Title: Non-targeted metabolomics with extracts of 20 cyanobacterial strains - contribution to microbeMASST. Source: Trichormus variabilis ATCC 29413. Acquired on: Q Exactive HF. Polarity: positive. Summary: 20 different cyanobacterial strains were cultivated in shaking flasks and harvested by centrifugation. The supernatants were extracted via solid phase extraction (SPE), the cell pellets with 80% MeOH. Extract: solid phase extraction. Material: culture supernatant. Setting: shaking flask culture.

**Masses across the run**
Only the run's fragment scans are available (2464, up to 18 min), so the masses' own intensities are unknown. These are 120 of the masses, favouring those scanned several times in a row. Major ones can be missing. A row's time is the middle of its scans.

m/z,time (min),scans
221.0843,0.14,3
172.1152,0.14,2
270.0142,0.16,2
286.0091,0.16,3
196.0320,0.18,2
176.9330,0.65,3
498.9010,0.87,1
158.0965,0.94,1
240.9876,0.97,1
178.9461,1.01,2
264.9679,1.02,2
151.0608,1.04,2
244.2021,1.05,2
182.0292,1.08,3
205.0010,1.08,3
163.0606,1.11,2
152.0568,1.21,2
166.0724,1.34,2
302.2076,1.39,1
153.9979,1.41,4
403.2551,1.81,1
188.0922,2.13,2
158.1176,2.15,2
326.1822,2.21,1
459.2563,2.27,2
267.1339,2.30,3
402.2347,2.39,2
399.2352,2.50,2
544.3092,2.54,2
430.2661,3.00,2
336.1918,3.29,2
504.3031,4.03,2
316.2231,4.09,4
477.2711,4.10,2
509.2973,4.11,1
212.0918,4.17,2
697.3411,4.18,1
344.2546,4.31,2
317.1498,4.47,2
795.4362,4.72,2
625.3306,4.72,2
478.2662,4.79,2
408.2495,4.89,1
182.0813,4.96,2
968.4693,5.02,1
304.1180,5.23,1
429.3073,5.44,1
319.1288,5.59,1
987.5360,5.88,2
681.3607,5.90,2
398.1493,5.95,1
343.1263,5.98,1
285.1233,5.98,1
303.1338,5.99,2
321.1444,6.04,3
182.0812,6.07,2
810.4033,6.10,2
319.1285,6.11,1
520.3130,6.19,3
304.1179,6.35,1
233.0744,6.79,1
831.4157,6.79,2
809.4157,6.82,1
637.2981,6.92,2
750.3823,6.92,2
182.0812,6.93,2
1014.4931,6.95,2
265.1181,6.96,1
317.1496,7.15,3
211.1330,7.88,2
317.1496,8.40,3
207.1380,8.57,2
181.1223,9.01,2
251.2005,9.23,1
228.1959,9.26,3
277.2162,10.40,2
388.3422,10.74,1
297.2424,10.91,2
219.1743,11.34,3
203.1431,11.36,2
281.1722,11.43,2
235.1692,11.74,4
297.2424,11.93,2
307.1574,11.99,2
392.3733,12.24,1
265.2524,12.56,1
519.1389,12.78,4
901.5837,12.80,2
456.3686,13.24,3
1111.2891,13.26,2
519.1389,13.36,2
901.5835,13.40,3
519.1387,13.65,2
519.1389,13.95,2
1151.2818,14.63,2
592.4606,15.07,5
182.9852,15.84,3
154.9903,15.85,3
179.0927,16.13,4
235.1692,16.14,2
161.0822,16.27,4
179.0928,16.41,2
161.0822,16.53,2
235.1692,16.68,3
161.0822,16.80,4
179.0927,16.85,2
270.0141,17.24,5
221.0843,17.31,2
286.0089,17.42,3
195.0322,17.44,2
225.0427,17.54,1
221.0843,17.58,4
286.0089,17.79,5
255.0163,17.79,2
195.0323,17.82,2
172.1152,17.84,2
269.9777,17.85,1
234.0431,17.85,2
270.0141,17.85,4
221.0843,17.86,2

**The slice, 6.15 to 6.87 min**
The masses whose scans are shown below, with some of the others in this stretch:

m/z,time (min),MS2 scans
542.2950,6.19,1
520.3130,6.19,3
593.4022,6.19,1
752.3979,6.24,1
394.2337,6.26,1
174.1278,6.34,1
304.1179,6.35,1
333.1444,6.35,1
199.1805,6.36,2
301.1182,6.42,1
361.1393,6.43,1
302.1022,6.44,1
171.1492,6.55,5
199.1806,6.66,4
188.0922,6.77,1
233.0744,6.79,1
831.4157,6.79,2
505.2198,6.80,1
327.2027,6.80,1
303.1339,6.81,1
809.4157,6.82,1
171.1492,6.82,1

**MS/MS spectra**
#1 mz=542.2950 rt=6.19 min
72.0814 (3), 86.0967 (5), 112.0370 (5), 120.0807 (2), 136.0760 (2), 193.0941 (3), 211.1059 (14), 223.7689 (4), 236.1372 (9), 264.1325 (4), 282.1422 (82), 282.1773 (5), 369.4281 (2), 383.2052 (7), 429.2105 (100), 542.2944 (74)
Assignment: Composition C26H41N5NaO6+; not identified further. This ion alone may not settle the call.

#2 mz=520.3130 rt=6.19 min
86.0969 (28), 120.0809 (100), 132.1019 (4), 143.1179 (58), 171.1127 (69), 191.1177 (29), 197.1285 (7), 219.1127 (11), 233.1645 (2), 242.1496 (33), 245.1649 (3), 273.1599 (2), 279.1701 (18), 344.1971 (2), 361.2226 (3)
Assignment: C26H42N5O6+; most likely C26H41N5O6 as [M+H]+. No structure assigned.
Fragment ions:
- m/z 86.0969 C5H12N+
- m/z 120.0809 C8H10N+
- m/z 143.1179 C7H15N2O+
- m/z 171.1127 C8H15N2O2+
- m/z 191.1177 C11H15N2O+
- m/z 197.1285 C10H17N2O2+
- m/z 219.1127 C12H15N2O2+
- m/z 242.1496 C11H20N3O3+

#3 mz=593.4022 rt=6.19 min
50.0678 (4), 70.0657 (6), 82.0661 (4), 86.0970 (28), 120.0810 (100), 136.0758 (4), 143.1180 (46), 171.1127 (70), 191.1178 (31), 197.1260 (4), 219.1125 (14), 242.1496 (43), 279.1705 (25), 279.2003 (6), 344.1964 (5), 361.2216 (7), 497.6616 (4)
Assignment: Small ions: 143.1180 C7H15N2O+, 120.0810 C8H10N+, 86.0970 C5H12N+, 70.0657 C4H8N+. Possible markers: 120.0810 (phenylalanine immonium), 86.0970 (leucine or isoleucine immonium).

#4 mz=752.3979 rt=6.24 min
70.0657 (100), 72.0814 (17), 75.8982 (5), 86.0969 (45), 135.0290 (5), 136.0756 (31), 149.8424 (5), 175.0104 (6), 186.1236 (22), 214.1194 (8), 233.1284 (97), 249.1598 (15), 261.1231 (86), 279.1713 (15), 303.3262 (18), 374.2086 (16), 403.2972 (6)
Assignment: Tentative composition C38H54N7O9+.
Fragment ions:
- m/z 70.0657 C4H8N+
- m/z 72.0814 C4H10N+
- m/z 86.0969 C5H12N+
- m/z 135.0290 C4H7O5+
- m/z 136.0756 C8H10NO+
- m/z 186.1236 C8H16N3O2+
- m/z 214.1194 C9H16N3O3+
- m/z 233.1284 C13H17N2O2+
- m/z 249.1598 C14H21N2O2+
- m/z 261.1231 C14H17N2O3+
- m/z 279.1713 C15H23N2O3+
- m/z 403.2972 C24H39N2O3+

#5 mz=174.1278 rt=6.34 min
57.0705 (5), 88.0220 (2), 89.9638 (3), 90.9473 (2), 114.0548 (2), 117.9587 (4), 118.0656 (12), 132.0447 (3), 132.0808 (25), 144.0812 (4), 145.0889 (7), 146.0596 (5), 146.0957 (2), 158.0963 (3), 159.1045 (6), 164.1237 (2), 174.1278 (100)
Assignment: [M+H]+ of C12H15N; best candidate, uncertain: 2,2,4-Trimethyl-1,2-dihydroquinoline, CC1=CC(C)(C)Nc2ccccc21.
Fragment ions:
- m/z 57.0705 C4H9+
- m/z 118.0656 C8H8N+ (loss of C4H8)
- m/z 132.0808 C9H10N+ (loss of C3H6)
- m/z 144.0812 C10H10N+ (loss of C2H6)
- m/z 145.0889 C10H11N+•
- m/z 158.0963 C11H12N+ (loss of CH4)
- m/z 159.1045 C11H13N+•
- m/z 174.1278 precursor
Structure candidates for C12H15N [M+H]+, most likely first:
- 2,2,4-Trimethyl-1,2-dihydroquinoline, CC1=CC(C)(C)Nc2ccccc21 (0.57)
- 3-tert-butyl-1H-indole, CC(C)(C)c1c[nH]c2ccccc12 (0.06)
- 2-tert-butyl-3H-indole, CC(C)(C)C1=Nc2ccccc2C1 (0.04)
- not listed (0.33)

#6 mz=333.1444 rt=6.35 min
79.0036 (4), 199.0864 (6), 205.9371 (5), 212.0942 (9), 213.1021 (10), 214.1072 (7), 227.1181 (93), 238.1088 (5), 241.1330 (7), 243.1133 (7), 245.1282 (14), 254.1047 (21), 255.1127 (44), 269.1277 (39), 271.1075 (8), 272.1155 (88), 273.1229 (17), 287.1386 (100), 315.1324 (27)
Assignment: C17H21N2O5+; most likely C17H20N2O5 as [M+H]+. No structure assigned.
Fragment ions:
- m/z 199.0864 C12H11N2O+
- m/z 213.1021 C13H13N2O+
- m/z 214.1072 C10H16NO4+
- m/z 227.1181 C14H15N2O+
- m/z 238.1088 C12H16NO4+ (loss of C5H5NO)
- m/z 243.1133 C14H15N2O2+ (loss of C3H6O3)
- m/z 245.1282 C14H17N2O2+ (loss of C3H4O3)
- m/z 254.1047 C15H14N2O2+•
- m/z 255.1127 C15H15N2O2+ (loss of C2H6O3)
- m/z 271.1075 C15H15N2O3+ (loss of C2H6O2)
- m/z 272.1155 C15H16N2O3+•

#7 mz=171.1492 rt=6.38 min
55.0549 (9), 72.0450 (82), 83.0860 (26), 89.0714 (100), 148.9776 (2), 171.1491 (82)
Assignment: C9H19N2O+; most likely C9H18N2O as [M+H]+. No structure assigned.
Fragment ions:
- m/z 55.0549 C4H7+
- m/z 72.0450 C3H6NO+ (loss of C6H13N)
- m/z 83.0860 C6H11+ (loss of C3H8N2O)
- m/z 89.0714 C3H9N2O+ (loss of C6H10)
- m/z 171.1491 precursor
Structure candidates for C9H18N2O [M+H]+, most likely first:
- 3-Cyclohexyl-1,1-dimethylurea, CN(C)C(=O)NC1CCCCC1 (0.28)
- not listed (0.72)

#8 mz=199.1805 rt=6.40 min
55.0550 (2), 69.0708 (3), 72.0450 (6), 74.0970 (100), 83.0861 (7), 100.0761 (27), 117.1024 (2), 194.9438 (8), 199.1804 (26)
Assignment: C11H23N2O+; most likely C11H22N2O as [M+H]+. No structure assigned. Likely class: Organic carbonic acids and derivatives.
Fragment ions:
- m/z 72.0450 C3H6NO+
- m/z 74.0970 C4H12N+
- m/z 83.0861 C6H11+
- m/z 100.0761 C5H10NO+ (loss of C6H13N)
- m/z 199.1804 precursor
Structure candidates for C11H22N2O [M+H]+, most likely first:
- 3-cyclohexyl-1,1-diethylurea, CCN(CC)C(=O)NC1CCCCC1 (0.20)
- not listed (0.80)

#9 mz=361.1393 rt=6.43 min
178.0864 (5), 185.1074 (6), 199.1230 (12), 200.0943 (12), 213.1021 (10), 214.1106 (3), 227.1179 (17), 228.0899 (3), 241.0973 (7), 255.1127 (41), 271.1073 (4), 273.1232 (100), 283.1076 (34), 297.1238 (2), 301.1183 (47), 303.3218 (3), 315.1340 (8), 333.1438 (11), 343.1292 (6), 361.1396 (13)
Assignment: C18H21N2O6+; most likely C18H20N2O6 as [M+H]+. No structure assigned.
Fragment ions:
- m/z 178.0864 C10H12NO2+
- m/z 185.1074 C12H13N2+
- m/z 199.1230 C13H15N2+
- m/z 200.0943 C12H12N2O+•
- m/z 213.1021 C13H13N2O+
- m/z 227.1179 C14H15N2O+
- m/z 241.0973 C14H13N2O2+
- m/z 255.1127 C15H15N2O2+
- m/z 273.1232 C15H17N2O3+ (loss of C3H4O3)
- m/z 283.1076 C16H15N2O3+ (loss of C2H6O3)
- m/z 301.1183 C16H17N2O4+ (loss of C2H4O2)
- m/z 315.1340 C17H19N2O4+ (loss of CH2O2)
- m/z 343.1292 C18H19N2O5+ (loss of H2O)
- m/z 361.1396 precursor
Structure candidates for C18H20N2O6 [M+H]+, most likely first:
- CC1=C(CCC(=O)O)C(=Cc2[nH]c(C=O)c(C)c2CCC(=O)O)NC1=O (in silico) (0.09)
- Cc1c(-c2[nH]c(C=O)c(CCC(=O)O)c2C)[nH]c(C=O)c1CCC(=O)O (in silico) (0.03)
- Cc1c(C=O)[nH]c(-c2[nH]c(C=O)c(C)c2CCC(=O)O)c1CCC(=O)O (in silico) (0.03)
- not listed (0.85)

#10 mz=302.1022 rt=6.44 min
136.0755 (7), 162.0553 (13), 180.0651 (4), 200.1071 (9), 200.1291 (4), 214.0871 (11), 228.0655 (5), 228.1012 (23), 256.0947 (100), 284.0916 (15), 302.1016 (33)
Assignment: C16H16NO5+; most likely C16H15NO5 as [M+H]+. No structure assigned.

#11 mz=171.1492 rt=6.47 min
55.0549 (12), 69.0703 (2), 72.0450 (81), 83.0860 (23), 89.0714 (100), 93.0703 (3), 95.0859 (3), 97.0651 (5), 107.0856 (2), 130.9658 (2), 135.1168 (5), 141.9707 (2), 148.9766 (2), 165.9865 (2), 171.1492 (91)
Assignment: C9H19N2O+; most likely C9H18N2O as [M+H]+. No structure assigned.
Fragment ions:
- m/z 55.0549 C4H7+
- m/z 72.0450 C3H6NO+ (loss of C6H13N)
- m/z 83.0860 C6H11+ (loss of C3H8N2O)
- m/z 89.0714 C3H9N2O+ (loss of C6H10)
- m/z 97.0651 C6H9O+ (loss of C3H10N2)
- m/z 171.1492 precursor
Structure candidates for C9H18N2O [M+H]+, most likely first:
- 3-Cyclohexyl-1,1-dimethylurea, CN(C)C(=O)NC1CCCCC1 (0.28)
- not listed (0.72)

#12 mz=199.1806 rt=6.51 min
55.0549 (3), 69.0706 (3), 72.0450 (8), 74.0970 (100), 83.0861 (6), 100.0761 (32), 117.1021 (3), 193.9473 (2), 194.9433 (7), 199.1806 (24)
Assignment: C11H23N2O+; most likely C11H22N2O as [M+H]+. No structure assigned. Likely class: Organic carbonic acids and derivatives.
Fragment ions:
- m/z 72.0450 C3H6NO+
- m/z 74.0970 C4H12N+
- m/z 83.0861 C6H11+
- m/z 100.0761 C5H10NO+ (loss of C6H13N)
- m/z 199.1806 precursor
Structure candidates for C11H22N2O [M+H]+, most likely first:
- 3-cyclohexyl-1,1-diethylurea, CCN(CC)C(=O)NC1CCCCC1 (0.20)
- not listed (0.80)

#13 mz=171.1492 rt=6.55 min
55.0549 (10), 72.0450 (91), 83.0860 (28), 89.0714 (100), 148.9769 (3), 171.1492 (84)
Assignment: C9H19N2O+; most likely C9H18N2O as [M+H]+. No structure assigned.
Fragment ions:
- m/z 55.0549 C4H7+
- m/z 72.0450 C3H6NO+ (loss of C6H13N)
- m/z 83.0860 C6H11+ (loss of C3H8N2O)
- m/z 89.0714 C3H9N2O+ (loss of C6H10)
- m/z 171.1492 precursor
Structure candidates for C9H18N2O [M+H]+, most likely first:
- 3-Cyclohexyl-1,1-dimethylurea, CN(C)C(=O)NC1CCCCC1 (0.28)
- not listed (0.72)

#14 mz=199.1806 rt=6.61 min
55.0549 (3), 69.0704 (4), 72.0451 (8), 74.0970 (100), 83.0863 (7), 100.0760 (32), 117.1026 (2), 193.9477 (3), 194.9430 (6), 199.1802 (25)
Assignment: C11H23N2O+; most likely C11H22N2O as [M+H]+. No structure assigned. Likely class: Organic carbonic acids and derivatives.
Fragment ions:
- m/z 72.0451 C3H6NO+
- m/z 74.0970 C4H12N+
- m/z 83.0863 C6H11+
- m/z 100.0760 C5H10NO+ (loss of C6H13N)
- m/z 199.1802 precursor
Structure candidates for C11H22N2O [M+H]+, most likely first:
- 3-cyclohexyl-1,1-diethylurea, CCN(CC)C(=O)NC1CCCCC1 (0.20)
- not listed (0.80)

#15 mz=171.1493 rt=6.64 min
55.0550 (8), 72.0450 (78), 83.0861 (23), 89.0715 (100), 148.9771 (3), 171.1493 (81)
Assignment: C9H19N2O+; most likely C9H18N2O as [M+H]+. No structure assigned.
Fragment ions:
- m/z 55.0550 C4H7+
- m/z 72.0450 C3H6NO+ (loss of C6H13N)
- m/z 83.0861 C6H11+ (loss of C3H8N2O)
- m/z 89.0715 C3H9N2O+ (loss of C6H10)
- m/z 171.1493 precursor
Structure candidates for C9H18N2O [M+H]+, most likely first:
- 3-Cyclohexyl-1,1-dimethylurea, CN(C)C(=O)NC1CCCCC1 (0.28)
- not listed (0.72)

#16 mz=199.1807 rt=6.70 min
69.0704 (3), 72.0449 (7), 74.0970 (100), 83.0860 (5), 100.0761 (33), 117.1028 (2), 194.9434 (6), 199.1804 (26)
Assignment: C11H23N2O+; most likely C11H22N2O as [M+H]+. No structure assigned. Likely class: Organic carbonic acids and derivatives.
Fragment ions:
- m/z 72.0449 C3H6NO+
- m/z 74.0970 C4H12N+
- m/z 83.0860 C6H11+
- m/z 100.0761 C5H10NO+ (loss of C6H13N)
- m/z 199.1804 precursor
Structure candidates for C11H22N2O [M+H]+, most likely first:
- 3-cyclohexyl-1,1-diethylurea, CCN(CC)C(=O)NC1CCCCC1 (0.20)
- not listed (0.80)

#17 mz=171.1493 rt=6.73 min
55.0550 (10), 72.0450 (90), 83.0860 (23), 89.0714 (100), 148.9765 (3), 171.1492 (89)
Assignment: C9H19N2O+; most likely C9H18N2O as [M+H]+. No structure assigned.
Fragment ions:
- m/z 55.0550 C4H7+
- m/z 72.0450 C3H6NO+ (loss of C6H13N)
- m/z 83.0860 C6H11+ (loss of C3H8N2O)
- m/z 89.0714 C3H9N2O+ (loss of C6H10)
- m/z 171.1492 precursor
Structure candidates for C9H18N2O [M+H]+, most likely first:
- 3-Cyclohexyl-1,1-dimethylurea, CN(C)C(=O)NC1CCCCC1 (0.28)
- not listed (0.72)

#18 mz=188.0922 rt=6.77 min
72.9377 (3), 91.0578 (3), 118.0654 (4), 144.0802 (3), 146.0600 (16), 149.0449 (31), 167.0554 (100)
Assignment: Reads as siloxane background ion.

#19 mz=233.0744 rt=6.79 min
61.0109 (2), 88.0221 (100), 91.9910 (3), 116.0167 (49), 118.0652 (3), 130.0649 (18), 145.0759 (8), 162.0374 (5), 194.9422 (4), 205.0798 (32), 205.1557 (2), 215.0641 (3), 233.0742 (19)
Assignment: C12H13N2OS+; most likely C12H12N2OS as [M+H]+. No structure assigned.
Fragment ions:
- m/z 88.0221 C3H6NS+
- m/z 116.0167 C4H6NOS+
- m/z 130.0649 C9H8N+
- m/z 145.0759 C9H9N2+ (loss of C3H4OS)
- m/z 162.0374 C9H8NS+ (loss of C3H5NO)
- m/z 205.0798 C11H13N2S+ (loss of CO)
- m/z 233.0742 precursor
Structure candidates for C12H12N2OS [M+H]+, most likely first:
- O=C1NCCSC1c1c[nH]c2ccccc12 (in silico) (0.08)
- O=C1SCCNC1c1c[nH]c2ccccc12 (in silico) (0.05)
- O=CN1CCSC1c1c[nH]c2ccccc12 (in silico) (0.04)
- not listed (0.83)

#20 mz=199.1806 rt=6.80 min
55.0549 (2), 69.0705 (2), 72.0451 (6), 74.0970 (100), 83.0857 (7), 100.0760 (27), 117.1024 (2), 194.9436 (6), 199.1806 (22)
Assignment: C11H23N2O+; most likely C11H22N2O as [M+H]+. No structure assigned. Likely class: Organic carbonic acids and derivatives.
Fragment ions:
- m/z 72.0451 C3H6NO+
- m/z 74.0970 C4H12N+
- m/z 83.0857 C6H11+
- m/z 100.0760 C5H10NO+ (loss of C6H13N)
- m/z 199.1806 precursor
Structure candidates for C11H22N2O [M+H]+, most likely first:
- 3-cyclohexyl-1,1-diethylurea, CCN(CC)C(=O)NC1CCCCC1 (0.20)
- not listed (0.80)

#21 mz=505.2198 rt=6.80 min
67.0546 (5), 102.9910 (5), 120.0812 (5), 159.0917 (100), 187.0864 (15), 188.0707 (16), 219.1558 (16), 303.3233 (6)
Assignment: Small ions: 159.0917 C10H11N2+, 67.0546 C5H7+. Possible markers: 159.0917 (tryptophan immonium).

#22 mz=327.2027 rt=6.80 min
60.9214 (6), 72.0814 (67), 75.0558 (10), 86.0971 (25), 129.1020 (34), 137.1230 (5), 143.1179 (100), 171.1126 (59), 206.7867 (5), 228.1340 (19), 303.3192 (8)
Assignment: Tentative composition C15H27N4O4+.
Fragment ions:
- m/z 72.0814 C4H10N+
- m/z 75.0558 C2H7N2O+
- m/z 86.0971 C5H12N+
- m/z 129.1020 C6H13N2O+
- m/z 143.1179 C7H15N2O+
- m/z 171.1126 C8H15N2O2+
- m/z 228.1340 C10H18N3O3+ (loss of C5H9NO)

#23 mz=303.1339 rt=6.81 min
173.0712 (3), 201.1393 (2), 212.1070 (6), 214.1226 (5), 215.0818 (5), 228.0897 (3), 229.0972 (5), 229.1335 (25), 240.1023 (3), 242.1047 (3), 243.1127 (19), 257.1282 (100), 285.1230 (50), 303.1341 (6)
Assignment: C16H19N2O4+; most likely C16H18N2O4 as [M+H]+. No structure assigned.
Fragment ions:
- m/z 212.1070 C14H14NO+ (loss of C2H5NO3)
- m/z 214.1226 C14H16NO+ (loss of C2H3NO3)
- m/z 215.0818 C12H11N2O2+ (loss of C4H8O2)
- m/z 229.0972 C13H13N2O2+ (loss of C3H6O2)
- m/z 229.1335 C14H17N2O+ (loss of C2H2O3)
- m/z 243.1127 C14H15N2O2+ (loss of C2H4O2)
- m/z 257.1282 C15H17N2O2+ (loss of CH2O2)
- m/z 303.1341 precursor
Structure candidates for C16H18N2O4 [M+H]+, most likely first:
- C=CC1=C(C)C(=CC2=C(C)C(CCC(=O)O)C(=O)N2)NC1=O (0.21)
- C=CC1=C(C)C(=O)NC1=CC1=C(C)C(CCC(=O)O)C(=O)N1 (0.21)
- not listed (0.58)

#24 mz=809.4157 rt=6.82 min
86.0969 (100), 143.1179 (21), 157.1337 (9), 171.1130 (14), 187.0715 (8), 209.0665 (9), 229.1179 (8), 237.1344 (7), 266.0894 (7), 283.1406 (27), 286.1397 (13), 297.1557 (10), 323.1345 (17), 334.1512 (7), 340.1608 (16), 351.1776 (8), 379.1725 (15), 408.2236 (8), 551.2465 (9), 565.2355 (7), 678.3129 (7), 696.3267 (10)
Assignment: Small ions: 171.1130 C8H15N2O2+, 157.1337 C8H17N2O+, 143.1179 C7H15N2O+, 86.0969 C5H12N+. Possible markers: 86.0969 (leucine or isoleucine immonium).

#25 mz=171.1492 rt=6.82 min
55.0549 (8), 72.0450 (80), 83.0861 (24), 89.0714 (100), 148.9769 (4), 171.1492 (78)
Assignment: C9H19N2O+; most likely C9H18N2O as [M+H]+. No structure assigned.
Fragment ions:
- m/z 55.0549 C4H7+
- m/z 72.0450 C3H6NO+ (loss of C6H13N)
- m/z 83.0861 C6H11+ (loss of C3H8N2O)
- m/z 89.0714 C3H9N2O+ (loss of C6H10)
- m/z 171.1492 precursor
Structure candidates for C9H18N2O [M+H]+, most likely first:
- 3-Cyclohexyl-1,1-dimethylurea, CN(C)C(=O)NC1CCCCC1 (0.28)
- not listed (0.72)

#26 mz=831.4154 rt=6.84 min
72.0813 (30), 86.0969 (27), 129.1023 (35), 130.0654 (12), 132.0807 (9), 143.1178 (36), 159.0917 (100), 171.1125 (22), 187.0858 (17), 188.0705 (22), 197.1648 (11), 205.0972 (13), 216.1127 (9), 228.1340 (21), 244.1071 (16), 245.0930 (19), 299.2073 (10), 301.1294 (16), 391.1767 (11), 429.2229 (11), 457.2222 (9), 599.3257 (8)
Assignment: Small ions: 159.0917 C10H11N2+, 143.1178 C7H15N2O+, 132.0807 C9H10N+, 130.0654 C9H8N+, 129.1023 C6H13N2O+, 86.0969 C5H12N+, 72.0813 C4H10N+. Possible markers: 159.0917 (tryptophan immonium), 86.0969 (leucine or isoleucine immonium).

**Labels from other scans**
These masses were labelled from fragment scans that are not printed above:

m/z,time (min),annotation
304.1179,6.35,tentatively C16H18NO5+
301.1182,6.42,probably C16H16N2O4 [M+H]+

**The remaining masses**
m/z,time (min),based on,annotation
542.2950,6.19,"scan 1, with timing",probably [M+Na]+ of the molecule that gives 520.3130 (C26H41N5O6)
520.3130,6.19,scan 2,probably C26H41N5O6 [M+H]+
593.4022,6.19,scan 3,unlabelled
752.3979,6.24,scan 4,tentatively C38H54N7O9+
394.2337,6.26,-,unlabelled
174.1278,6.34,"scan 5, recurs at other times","tentatively 2,2,4-Trimethyl-1,2-dihydroquinoline, C12H15N [M+H]+, usually a lab contaminant (perhaps background, or a peak's tail)"
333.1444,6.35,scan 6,probably C17H20N2O5 [M+H]+
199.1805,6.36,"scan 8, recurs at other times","probably C11H22N2O [M+H]+ (perhaps background, or a peak's tail)"
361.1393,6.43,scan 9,probably C18H20N2O6 [M+H]+
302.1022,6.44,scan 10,probably C16H15NO5 [M+H]+
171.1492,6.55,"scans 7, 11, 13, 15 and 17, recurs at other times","probably C9H18N2O [M+H]+ (perhaps background, or a peak's tail)"
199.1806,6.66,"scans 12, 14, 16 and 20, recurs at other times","probably C11H22N2O [M+H]+ (perhaps background, or a peak's tail)"
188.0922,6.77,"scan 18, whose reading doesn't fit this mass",unlabelled
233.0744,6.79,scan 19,probably C12H12N2OS [M+H]+
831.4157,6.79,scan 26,unlabelled
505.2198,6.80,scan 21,unlabelled
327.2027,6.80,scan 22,tentatively C15H27N4O4+
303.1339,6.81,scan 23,probably C16H18N2O4 [M+H]+
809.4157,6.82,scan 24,unlabelled
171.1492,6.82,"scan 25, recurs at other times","probably C9H18N2O [M+H]+ (perhaps background, or a peak's tail)"

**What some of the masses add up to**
- At 6.19 min, 2 masses probably come from one molecule, C26H41N5O6: 520.3130 [M+H]+ and 542.2950 [M+Na]+.